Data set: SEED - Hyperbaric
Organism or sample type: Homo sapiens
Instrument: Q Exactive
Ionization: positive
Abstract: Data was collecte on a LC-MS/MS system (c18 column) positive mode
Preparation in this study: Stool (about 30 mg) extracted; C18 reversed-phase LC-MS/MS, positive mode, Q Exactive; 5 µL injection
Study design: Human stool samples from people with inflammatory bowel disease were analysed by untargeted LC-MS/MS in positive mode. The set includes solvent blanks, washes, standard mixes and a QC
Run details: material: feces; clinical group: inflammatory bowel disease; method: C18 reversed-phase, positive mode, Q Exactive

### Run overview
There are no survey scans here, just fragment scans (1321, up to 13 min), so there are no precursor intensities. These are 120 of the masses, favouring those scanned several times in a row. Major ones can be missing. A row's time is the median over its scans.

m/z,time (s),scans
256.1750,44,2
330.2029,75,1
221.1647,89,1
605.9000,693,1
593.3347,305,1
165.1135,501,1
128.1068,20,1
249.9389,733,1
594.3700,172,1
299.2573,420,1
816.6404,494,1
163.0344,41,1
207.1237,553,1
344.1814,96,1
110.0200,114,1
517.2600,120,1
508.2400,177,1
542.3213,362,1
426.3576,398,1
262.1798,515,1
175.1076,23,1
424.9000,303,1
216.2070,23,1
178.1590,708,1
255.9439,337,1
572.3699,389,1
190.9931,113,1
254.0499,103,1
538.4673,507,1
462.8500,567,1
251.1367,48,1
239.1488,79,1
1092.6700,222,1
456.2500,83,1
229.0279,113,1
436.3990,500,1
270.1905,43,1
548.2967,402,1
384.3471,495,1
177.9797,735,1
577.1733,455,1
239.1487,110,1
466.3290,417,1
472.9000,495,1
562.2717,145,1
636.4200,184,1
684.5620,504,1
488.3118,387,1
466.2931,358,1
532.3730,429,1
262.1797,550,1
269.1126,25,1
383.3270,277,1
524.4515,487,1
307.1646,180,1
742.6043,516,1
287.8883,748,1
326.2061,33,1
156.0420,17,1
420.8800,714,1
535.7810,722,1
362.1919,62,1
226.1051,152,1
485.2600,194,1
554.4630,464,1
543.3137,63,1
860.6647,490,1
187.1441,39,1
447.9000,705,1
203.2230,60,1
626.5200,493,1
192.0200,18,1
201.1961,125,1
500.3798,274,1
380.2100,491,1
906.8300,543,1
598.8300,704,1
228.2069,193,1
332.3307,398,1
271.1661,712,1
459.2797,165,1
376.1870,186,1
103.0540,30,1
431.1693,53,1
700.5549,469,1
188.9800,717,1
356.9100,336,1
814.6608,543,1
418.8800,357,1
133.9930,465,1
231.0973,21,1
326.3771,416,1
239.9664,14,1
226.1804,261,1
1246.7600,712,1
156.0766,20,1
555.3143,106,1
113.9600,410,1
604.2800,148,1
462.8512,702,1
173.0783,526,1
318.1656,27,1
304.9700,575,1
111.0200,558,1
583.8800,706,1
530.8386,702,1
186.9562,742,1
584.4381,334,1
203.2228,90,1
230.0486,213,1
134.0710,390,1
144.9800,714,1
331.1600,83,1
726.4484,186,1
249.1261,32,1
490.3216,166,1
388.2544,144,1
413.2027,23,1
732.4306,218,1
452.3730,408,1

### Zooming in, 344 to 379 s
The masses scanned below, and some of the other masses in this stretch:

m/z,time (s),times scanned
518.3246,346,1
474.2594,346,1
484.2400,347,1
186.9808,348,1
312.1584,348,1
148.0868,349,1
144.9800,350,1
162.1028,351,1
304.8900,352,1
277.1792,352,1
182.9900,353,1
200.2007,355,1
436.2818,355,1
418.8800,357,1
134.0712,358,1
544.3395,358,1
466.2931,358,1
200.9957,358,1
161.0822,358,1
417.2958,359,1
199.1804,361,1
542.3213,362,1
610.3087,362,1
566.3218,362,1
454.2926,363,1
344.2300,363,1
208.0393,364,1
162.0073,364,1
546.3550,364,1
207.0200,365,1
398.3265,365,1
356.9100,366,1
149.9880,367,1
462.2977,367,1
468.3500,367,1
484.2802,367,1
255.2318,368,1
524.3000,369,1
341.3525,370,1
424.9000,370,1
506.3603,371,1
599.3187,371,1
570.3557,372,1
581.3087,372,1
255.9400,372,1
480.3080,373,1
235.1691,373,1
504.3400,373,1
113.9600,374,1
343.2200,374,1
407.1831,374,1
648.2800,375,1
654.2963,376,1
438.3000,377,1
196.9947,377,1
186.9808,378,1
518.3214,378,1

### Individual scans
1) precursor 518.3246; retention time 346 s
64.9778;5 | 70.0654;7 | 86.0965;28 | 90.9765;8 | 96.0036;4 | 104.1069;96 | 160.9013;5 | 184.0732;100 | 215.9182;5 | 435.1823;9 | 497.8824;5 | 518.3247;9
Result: Lipid: LPC 18:3 (C26H48NO7P, [M+H]+).
Peaks:
- 70.0654 C4H8N+
- 86.0965 C5H12N+
- 104.1069 C5H14NO+
- 184.0732 C5H15NO4P+
- 518.3247 precursor

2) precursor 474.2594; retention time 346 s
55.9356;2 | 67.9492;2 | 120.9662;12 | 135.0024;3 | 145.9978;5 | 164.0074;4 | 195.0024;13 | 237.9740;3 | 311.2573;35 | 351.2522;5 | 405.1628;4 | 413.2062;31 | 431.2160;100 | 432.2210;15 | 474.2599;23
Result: Tentatively the lipid LPE 16:1 (C21H42NO7P, [M+Na]+).
Peaks:
- 145.9978 C2H6NNaO3P+
- 195.0024 C3H9NaO6P+
- 311.2573 C19H35O3+
- 413.2062 C19H35NaO6P+
- 431.2160 C19H37NaO7P+
- 474.2599 precursor

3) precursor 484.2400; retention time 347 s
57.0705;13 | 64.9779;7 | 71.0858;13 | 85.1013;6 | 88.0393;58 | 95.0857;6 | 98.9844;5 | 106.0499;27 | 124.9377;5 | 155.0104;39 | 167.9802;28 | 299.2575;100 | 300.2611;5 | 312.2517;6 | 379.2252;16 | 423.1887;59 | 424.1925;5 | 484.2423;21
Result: Small ions: 106.0499 C3H8NO3+, 95.0857 C7H11+, 88.0393 C3H6NO2+, 85.1013 C6H13+, 71.0858 C5H11+.

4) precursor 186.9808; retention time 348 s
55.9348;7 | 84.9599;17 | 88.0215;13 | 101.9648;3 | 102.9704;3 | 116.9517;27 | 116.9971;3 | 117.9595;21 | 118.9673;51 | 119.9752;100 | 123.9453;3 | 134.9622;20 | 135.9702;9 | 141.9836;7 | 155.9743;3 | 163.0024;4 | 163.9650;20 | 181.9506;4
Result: Likely inorganic or metal-containing ion.

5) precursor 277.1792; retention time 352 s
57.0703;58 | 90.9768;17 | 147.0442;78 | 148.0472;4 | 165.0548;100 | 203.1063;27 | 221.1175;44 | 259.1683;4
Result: The ion is C17H25O3+. Likely class: Cinnamic acids and derivatives.
Peaks:
- 57.0703 C4H9+
- 147.0442 C9H7O2+
- 165.0548 C9H9O3+
- 203.1063 C13H15O2+
- 221.1175 C13H17O3+

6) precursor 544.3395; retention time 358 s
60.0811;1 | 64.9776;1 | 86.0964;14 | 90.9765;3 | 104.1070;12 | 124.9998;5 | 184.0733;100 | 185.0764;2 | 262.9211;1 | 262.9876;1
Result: LPC 20:4, C28H50NO7P, [M+H]+; lysophosphatidylcholine by its class-specific fragments. The chain is known only by its carbons and double bonds.
Peaks:
- 86.0964 C5H12N+
- 104.1070 C5H14NO+
- 124.9998 C2H6O4P+
- 184.0733 C5H15NO4P+

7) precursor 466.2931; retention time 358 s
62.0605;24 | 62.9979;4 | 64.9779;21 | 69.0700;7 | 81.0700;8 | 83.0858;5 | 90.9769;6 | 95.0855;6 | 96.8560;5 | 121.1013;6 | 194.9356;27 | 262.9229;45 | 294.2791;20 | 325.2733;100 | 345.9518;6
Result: [M+H]+ of LPE 17:1, C22H44NO7P (rule-based lipid annotation). The chain is known only by its carbons and double bonds.
Peaks:
- 62.0605 C2H8NO+
- 69.0700 C5H9+
- 81.0700 C6H9+
- 83.0858 C6H11+
- 95.0855 C7H11+
- 121.1013 C9H13+
- 294.2791 C19H36NO+
- 325.2733 C20H37O3+

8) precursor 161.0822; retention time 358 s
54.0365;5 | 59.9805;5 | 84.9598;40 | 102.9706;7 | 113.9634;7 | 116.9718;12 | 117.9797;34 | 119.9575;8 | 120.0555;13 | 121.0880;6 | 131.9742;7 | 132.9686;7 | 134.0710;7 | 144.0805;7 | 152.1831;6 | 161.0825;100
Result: The ion is C8H9N4+. A better scan would help confirm this.

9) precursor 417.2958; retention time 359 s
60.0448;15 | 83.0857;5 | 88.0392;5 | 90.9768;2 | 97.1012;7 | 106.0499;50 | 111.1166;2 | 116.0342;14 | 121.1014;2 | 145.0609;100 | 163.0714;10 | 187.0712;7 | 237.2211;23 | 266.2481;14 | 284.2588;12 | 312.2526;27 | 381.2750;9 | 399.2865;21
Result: Ion C21H41N2O6+, likely [M+H]+ of C21H40N2O6; structure open. Likely class: Carboxylic acids and derivatives.
Candidates for C21H40N2O6 [M+H]+, with the chance of each:
- CCCCCCCCCCCCCC(O)CC(=O)NCC(=O)NC(CO)C(=O)O (in silico): 0.15
- CC(C)CCCCCCCCCCC(O)CC(=O)NCC(=O)NC(CO)C(=O)O (in silico): 0.06
- something else: 0.79
Peaks:
- 60.0448 C2H6NO+
- 83.0857 C6H11+
- 88.0392 C3H6NO2+
- 97.1012 C7H13+
- 106.0499 C3H8NO3+
- 116.0342 C4H6NO3+
- 145.0609 C5H9N2O3+
- 163.0714 C5H11N2O4+
- 187.0712 C7H11N2O4+
- 237.2211 C16H29O+
- 266.2481 C17H32NO+
- 284.2588 C17H34NO2+
- 312.2526 C18H34NO3+
- 381.2750 C21H37N2O4+
- 399.2865 C21H39N2O5+

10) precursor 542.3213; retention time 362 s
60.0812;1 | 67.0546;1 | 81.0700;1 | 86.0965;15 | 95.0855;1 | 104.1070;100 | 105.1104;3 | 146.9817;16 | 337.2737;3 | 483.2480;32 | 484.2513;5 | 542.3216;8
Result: The ion is C26H50NNaO7P+. Likely class: Glycerophospholipids.
Peaks:
- 86.0965 C5H12N+
- 104.1070 C5H14NO+
- 146.9817 C2H5NaO4P+
- 483.2480 C23H41NaO7P+
- 542.3216 precursor

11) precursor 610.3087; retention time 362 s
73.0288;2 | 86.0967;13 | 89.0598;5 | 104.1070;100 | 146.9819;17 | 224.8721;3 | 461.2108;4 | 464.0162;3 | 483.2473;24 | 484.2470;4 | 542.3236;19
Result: Small ions: 104.1070 C5H14NO+, 89.0598 C4H9O2+, 86.0967 C5H12N+. Commonly read as 104.1070 (choline), though other structures fit.

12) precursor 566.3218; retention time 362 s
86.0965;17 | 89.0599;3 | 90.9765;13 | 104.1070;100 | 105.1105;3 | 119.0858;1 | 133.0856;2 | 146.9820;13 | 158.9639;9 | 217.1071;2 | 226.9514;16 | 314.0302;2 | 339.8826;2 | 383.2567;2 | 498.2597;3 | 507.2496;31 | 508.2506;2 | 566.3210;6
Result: Appears at about the same time as scan 6, and the two masses fit one molecule, C28H50NO7P, as [M+H]+ there and [M+Na]+ here. Tentatively the lipid LPC 20:4 (C28H50NO7P, [M+Na]+).
Peaks:
- 86.0965 C5H12N+
- 104.1070 C5H14NO+
- 146.9820 C2H5NaO4P+
- 507.2496 C25H41NaO7P+
- 566.3210 precursor

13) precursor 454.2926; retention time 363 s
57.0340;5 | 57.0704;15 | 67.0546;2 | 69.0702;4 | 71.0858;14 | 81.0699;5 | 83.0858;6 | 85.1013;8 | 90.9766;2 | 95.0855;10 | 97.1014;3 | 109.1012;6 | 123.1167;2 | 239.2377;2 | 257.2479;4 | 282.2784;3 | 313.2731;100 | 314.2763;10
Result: lysophosphatidylethanolamine; LPE 16:0; C21H44NO7P; [M+H]+. Branching and the place of the chain on the backbone are not determined.
Peaks:
- 57.0340 C3H5O+
- 57.0704 C4H9+
- 71.0858 C5H11+
- 81.0699 C6H9+
- 83.0858 C6H11+
- 85.1013 C6H13+
- 95.0855 C7H11+
- 109.1012 C8H13+
- 313.2731 C19H37O3+

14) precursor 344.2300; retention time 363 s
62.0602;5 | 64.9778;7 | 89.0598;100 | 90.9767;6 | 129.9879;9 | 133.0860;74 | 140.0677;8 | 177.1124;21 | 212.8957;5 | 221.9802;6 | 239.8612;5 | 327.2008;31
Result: Small ions: 133.0860 C6H13O3+, 89.0598 C4H9O2+. Commonly read as 133.0860 (polyethylene glycol unit), 89.0598 (polyethylene glycol unit), though other structures fit.

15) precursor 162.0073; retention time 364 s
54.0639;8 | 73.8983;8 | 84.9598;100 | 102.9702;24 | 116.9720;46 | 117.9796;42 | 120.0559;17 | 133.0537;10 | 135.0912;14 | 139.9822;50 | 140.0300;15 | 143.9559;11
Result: Likely inorganic or metal-containing ion.

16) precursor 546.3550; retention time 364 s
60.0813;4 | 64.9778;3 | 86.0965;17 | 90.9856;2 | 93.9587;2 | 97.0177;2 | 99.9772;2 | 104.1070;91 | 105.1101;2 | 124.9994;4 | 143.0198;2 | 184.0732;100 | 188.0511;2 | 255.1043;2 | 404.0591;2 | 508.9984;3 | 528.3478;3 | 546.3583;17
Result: Level 3: LPC 20:3 | C28H52NO7P | [M+H]+. Double-bond position and branching are not determined.
Peaks:
- 60.0813 C3H10N+
- 86.0965 C5H12N+
- 104.1070 C5H14NO+
- 184.0732 C5H15NO4P+
- 546.3583 precursor

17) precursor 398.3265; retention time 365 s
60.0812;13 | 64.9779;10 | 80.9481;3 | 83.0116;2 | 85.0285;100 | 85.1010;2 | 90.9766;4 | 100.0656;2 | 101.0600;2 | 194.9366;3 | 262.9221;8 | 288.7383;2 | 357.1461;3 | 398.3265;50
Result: Likely the lipid CAR 16:1 (C23H44NO4, [M]+).
Peaks:
- 60.0812 C3H10N+
- 85.0285 C4H5O2+
- 398.3265 precursor

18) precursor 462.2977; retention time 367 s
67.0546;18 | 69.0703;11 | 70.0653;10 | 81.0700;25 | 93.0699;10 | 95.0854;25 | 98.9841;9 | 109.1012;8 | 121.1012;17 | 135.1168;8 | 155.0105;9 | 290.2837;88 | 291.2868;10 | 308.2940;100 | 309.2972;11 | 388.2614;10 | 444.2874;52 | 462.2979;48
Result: Likely the lipid LPE O-18:3 (C23H44NO6P, [M+H]+).
Peaks:
- 67.0546 C5H7+
- 69.0703 C5H9+
- 70.0653 C4H8N+
- 81.0700 C6H9+
- 93.0699 C7H9+
- 95.0854 C7H11+
- 98.9841 H4O4P+
- 109.1012 C8H13+
- 121.1012 C9H13+
- 135.1168 C10H15+
- 155.0105 C3H8O5P+
- 290.2837 C20H36N+
- 308.2940 C20H38NO+
- 388.2614 C20H39NO4P+
- 444.2874 C23H43NO5P+
- 462.2979 precursor

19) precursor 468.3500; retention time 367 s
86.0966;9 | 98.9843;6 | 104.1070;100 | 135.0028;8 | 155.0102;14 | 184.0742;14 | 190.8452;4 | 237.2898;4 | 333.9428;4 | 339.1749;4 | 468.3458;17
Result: Small ions: 104.1070 C5H14NO+, 86.0966 C5H12N+. Commonly read as 104.1070 (choline), though other structures fit.

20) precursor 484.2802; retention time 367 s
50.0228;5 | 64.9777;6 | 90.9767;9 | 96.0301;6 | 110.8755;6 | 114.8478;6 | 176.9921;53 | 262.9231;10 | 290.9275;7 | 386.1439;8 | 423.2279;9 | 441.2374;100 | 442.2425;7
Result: Elutes with scan 18, and the two masses fit one molecule, C23H44NO6P, as [M+H]+ there and [M+Na]+ here. Likely the lipid LPE O-18:3 (C23H44NO6P, [M+Na]+). Another ion of the same compound would help confirm this.
Peaks:
- 176.9921 C3H7NaO5P+
- 423.2279 C21H37NaO5P+
- 441.2374 C21H39NaO6P+

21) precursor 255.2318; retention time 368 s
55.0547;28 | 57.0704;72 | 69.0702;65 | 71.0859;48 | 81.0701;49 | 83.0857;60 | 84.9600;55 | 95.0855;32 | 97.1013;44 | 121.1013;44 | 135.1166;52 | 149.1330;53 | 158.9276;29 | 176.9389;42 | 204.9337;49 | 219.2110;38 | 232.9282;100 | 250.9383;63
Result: The ion is C16H31O2+. Likely class: Fatty Acyls.
Peaks:
- 55.0547 C4H7+
- 57.0704 C4H9+
- 69.0702 C5H9+
- 71.0859 C5H11+
- 81.0701 C6H9+
- 83.0857 C6H11+
- 95.0855 C7H11+
- 97.1013 C7H13+
- 121.1013 C9H13+
- 135.1166 C10H15+
- 219.2110 C16H27+

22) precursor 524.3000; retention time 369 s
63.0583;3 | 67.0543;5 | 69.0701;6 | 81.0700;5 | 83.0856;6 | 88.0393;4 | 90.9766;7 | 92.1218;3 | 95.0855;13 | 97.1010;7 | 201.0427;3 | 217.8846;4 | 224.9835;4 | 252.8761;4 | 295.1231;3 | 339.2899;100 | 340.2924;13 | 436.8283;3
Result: The ion is C24H47NO9P+. Likely class: Glycerophospholipids.
Peaks:
- 67.0543 C5H7+
- 69.0701 C5H9+
- 81.0700 C6H9+
- 83.0856 C6H11+
- 95.0855 C7H11+
- 97.1010 C7H13+
- 339.2899 C21H39O3+

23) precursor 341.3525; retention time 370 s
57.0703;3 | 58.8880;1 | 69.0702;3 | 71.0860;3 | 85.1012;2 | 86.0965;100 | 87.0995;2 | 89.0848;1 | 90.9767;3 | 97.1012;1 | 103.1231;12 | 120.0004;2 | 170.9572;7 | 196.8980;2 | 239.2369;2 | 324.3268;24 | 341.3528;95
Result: Ion C21H45N2O+, likely [M+H]+ of C21H44N2O; structure open. Likely class: Fatty Acyls.
Candidates for C21H44N2O [M+H]+, with the chance of each:
- N-(5-aminopentyl)hexadecanamide, CCCCCCCCCCCCCCCC(=O)NCCCCCN (in silico): 0.11
- something else: 0.89
Peaks:
- 86.0965 C5H12N+
- 103.1231 C5H15N2+
- 324.3268 C21H42NO+
- 341.3528 precursor

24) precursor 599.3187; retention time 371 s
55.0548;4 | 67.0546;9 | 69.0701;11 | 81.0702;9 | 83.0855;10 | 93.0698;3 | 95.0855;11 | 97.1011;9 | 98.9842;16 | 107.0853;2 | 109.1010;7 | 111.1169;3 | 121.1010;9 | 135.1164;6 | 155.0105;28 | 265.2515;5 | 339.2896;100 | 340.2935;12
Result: [M+H]+ of LPI 18:1, C27H51O12P.
Peaks:
- 55.0548 C4H7+
- 67.0546 C5H7+
- 69.0701 C5H9+
- 81.0702 C6H9+
- 83.0855 C6H11+
- 95.0855 C7H11+
- 97.1011 C7H13+
- 98.9842 H4O4P+
- 109.1010 C8H13+
- 121.1010 C9H13+
- 135.1164 C10H15+
- 155.0105 C3H8O5P+
- 339.2896 C21H39O3+

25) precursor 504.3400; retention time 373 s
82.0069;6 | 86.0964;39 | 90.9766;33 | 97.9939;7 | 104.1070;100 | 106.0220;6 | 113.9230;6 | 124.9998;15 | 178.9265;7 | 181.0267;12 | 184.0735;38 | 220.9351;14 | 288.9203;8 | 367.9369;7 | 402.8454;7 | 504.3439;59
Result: Small ions: 104.1070 C5H14NO+, 86.0964 C5H12N+. Commonly read as 104.1070 (choline), though other structures fit.

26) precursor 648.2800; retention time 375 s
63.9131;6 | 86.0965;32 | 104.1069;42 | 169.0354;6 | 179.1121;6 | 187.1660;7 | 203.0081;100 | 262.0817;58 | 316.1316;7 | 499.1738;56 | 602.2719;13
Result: Small ions: 104.1069 C5H14NO+, 86.0965 C5H12N+. Commonly read as 104.1069 (choline), 86.0965 (leucine or isoleucine immonium), though other structures fit.

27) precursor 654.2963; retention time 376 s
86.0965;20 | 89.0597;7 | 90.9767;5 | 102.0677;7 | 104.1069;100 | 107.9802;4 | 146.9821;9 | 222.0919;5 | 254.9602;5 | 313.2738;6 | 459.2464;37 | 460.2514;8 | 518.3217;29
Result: Small ions: 104.1069 C5H14NO+, 89.0597 C4H9O2+, 86.0965 C5H12N+. Commonly read as 104.1069 (choline), 86.0965 (leucine or isoleucine immonium), though other structures fit.

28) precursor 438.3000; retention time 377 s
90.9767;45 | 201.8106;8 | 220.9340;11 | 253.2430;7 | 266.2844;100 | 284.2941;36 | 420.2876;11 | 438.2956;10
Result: Likely the lipid LPE O-16:1 (C21H44NO6P, [M+H]+).
Peaks:
- 266.2844 C18H36N+
- 284.2941 C18H38NO+
- 420.2876 C21H43NO5P+
- 438.2956 precursor

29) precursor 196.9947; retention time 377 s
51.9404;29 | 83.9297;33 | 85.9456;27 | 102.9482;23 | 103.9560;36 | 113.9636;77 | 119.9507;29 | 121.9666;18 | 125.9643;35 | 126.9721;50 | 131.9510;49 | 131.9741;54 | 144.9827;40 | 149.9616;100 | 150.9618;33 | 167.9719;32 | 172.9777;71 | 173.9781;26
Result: Likely inorganic or metal-containing ion.

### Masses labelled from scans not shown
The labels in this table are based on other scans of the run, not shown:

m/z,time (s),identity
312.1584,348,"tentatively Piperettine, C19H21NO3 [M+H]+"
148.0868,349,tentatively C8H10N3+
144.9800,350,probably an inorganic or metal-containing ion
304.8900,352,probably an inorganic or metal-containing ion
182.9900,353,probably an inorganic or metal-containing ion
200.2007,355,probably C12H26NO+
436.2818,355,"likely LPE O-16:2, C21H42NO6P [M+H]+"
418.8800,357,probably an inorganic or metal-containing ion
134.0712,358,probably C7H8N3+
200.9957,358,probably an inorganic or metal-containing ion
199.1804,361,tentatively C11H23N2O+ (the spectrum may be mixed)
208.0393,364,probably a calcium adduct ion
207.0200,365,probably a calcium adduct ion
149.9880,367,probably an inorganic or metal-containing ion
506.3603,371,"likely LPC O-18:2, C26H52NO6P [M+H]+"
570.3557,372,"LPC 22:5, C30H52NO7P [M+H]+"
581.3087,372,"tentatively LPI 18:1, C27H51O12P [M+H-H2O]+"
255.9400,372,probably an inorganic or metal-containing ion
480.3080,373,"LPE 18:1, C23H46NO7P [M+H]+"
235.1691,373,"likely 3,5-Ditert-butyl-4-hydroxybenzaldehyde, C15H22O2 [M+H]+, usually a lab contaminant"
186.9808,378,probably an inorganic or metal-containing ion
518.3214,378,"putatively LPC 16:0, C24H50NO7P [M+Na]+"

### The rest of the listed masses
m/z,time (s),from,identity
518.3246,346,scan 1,"LPC 18:3, C26H48NO7P [M+H]+"
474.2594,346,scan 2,"tentatively LPE 16:1, C21H42NO7P [M+Na]+"
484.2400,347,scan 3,unknown
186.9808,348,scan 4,probably an inorganic or metal-containing ion
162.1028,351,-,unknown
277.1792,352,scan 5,C17H25O3+
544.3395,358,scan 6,"LPC 20:4, C28H50NO7P [M+H]+"
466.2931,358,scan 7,"LPE 17:1, C22H44NO7P [M+H]+"
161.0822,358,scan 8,probably C8H9N4+
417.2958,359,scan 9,probably C21H40N2O6 [M+H]+
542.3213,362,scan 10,C26H50NNaO7P+
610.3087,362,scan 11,unknown
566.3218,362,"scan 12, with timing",probably [M+Na]+ of the molecule that gives 544.3395 (LPC 20:4)
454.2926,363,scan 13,"LPE 16:0, C21H44NO7P [M+H]+"
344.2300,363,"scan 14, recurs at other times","unknown (perhaps background, or a peak's tail)"
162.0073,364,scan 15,probably an inorganic or metal-containing ion
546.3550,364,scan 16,"LPC 20:3, C28H52NO7P [M+H]+"
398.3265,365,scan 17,"likely CAR 16:1, C23H44NO4 [M]+"
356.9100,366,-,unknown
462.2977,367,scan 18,"likely LPE O-18:3, C23H44NO6P [M+H]+"
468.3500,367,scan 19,unknown
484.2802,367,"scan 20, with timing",probably [M+Na]+ of the molecule that gives 462.2977 (likely LPE O-18:3)
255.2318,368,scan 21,C16H31O2+
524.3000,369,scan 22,C24H47NO9P+
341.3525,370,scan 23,probably C21H44N2O [M+H]+
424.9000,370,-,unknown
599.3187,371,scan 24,"LPI 18:1, C27H51O12P [M+H]+"
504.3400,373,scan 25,unknown
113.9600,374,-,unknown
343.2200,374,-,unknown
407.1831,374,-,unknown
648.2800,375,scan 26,unknown
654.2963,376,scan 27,unknown
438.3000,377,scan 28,"likely LPE O-16:1, C21H44NO6P [M+H]+"
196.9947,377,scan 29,probably an inorganic or metal-containing ion

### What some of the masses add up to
- At 358 s, 2 masses probably come from one molecule, LPC 20:4 (C28H50NO7P): 544.3395 [M+H]+ and 566.3218 [M+Na]+.
- At 367 s, 2 masses probably come from one molecule, likely LPE O-18:3 (C23H44NO6P): 462.2977 [M+H]+ and 484.2802 [M+Na]+.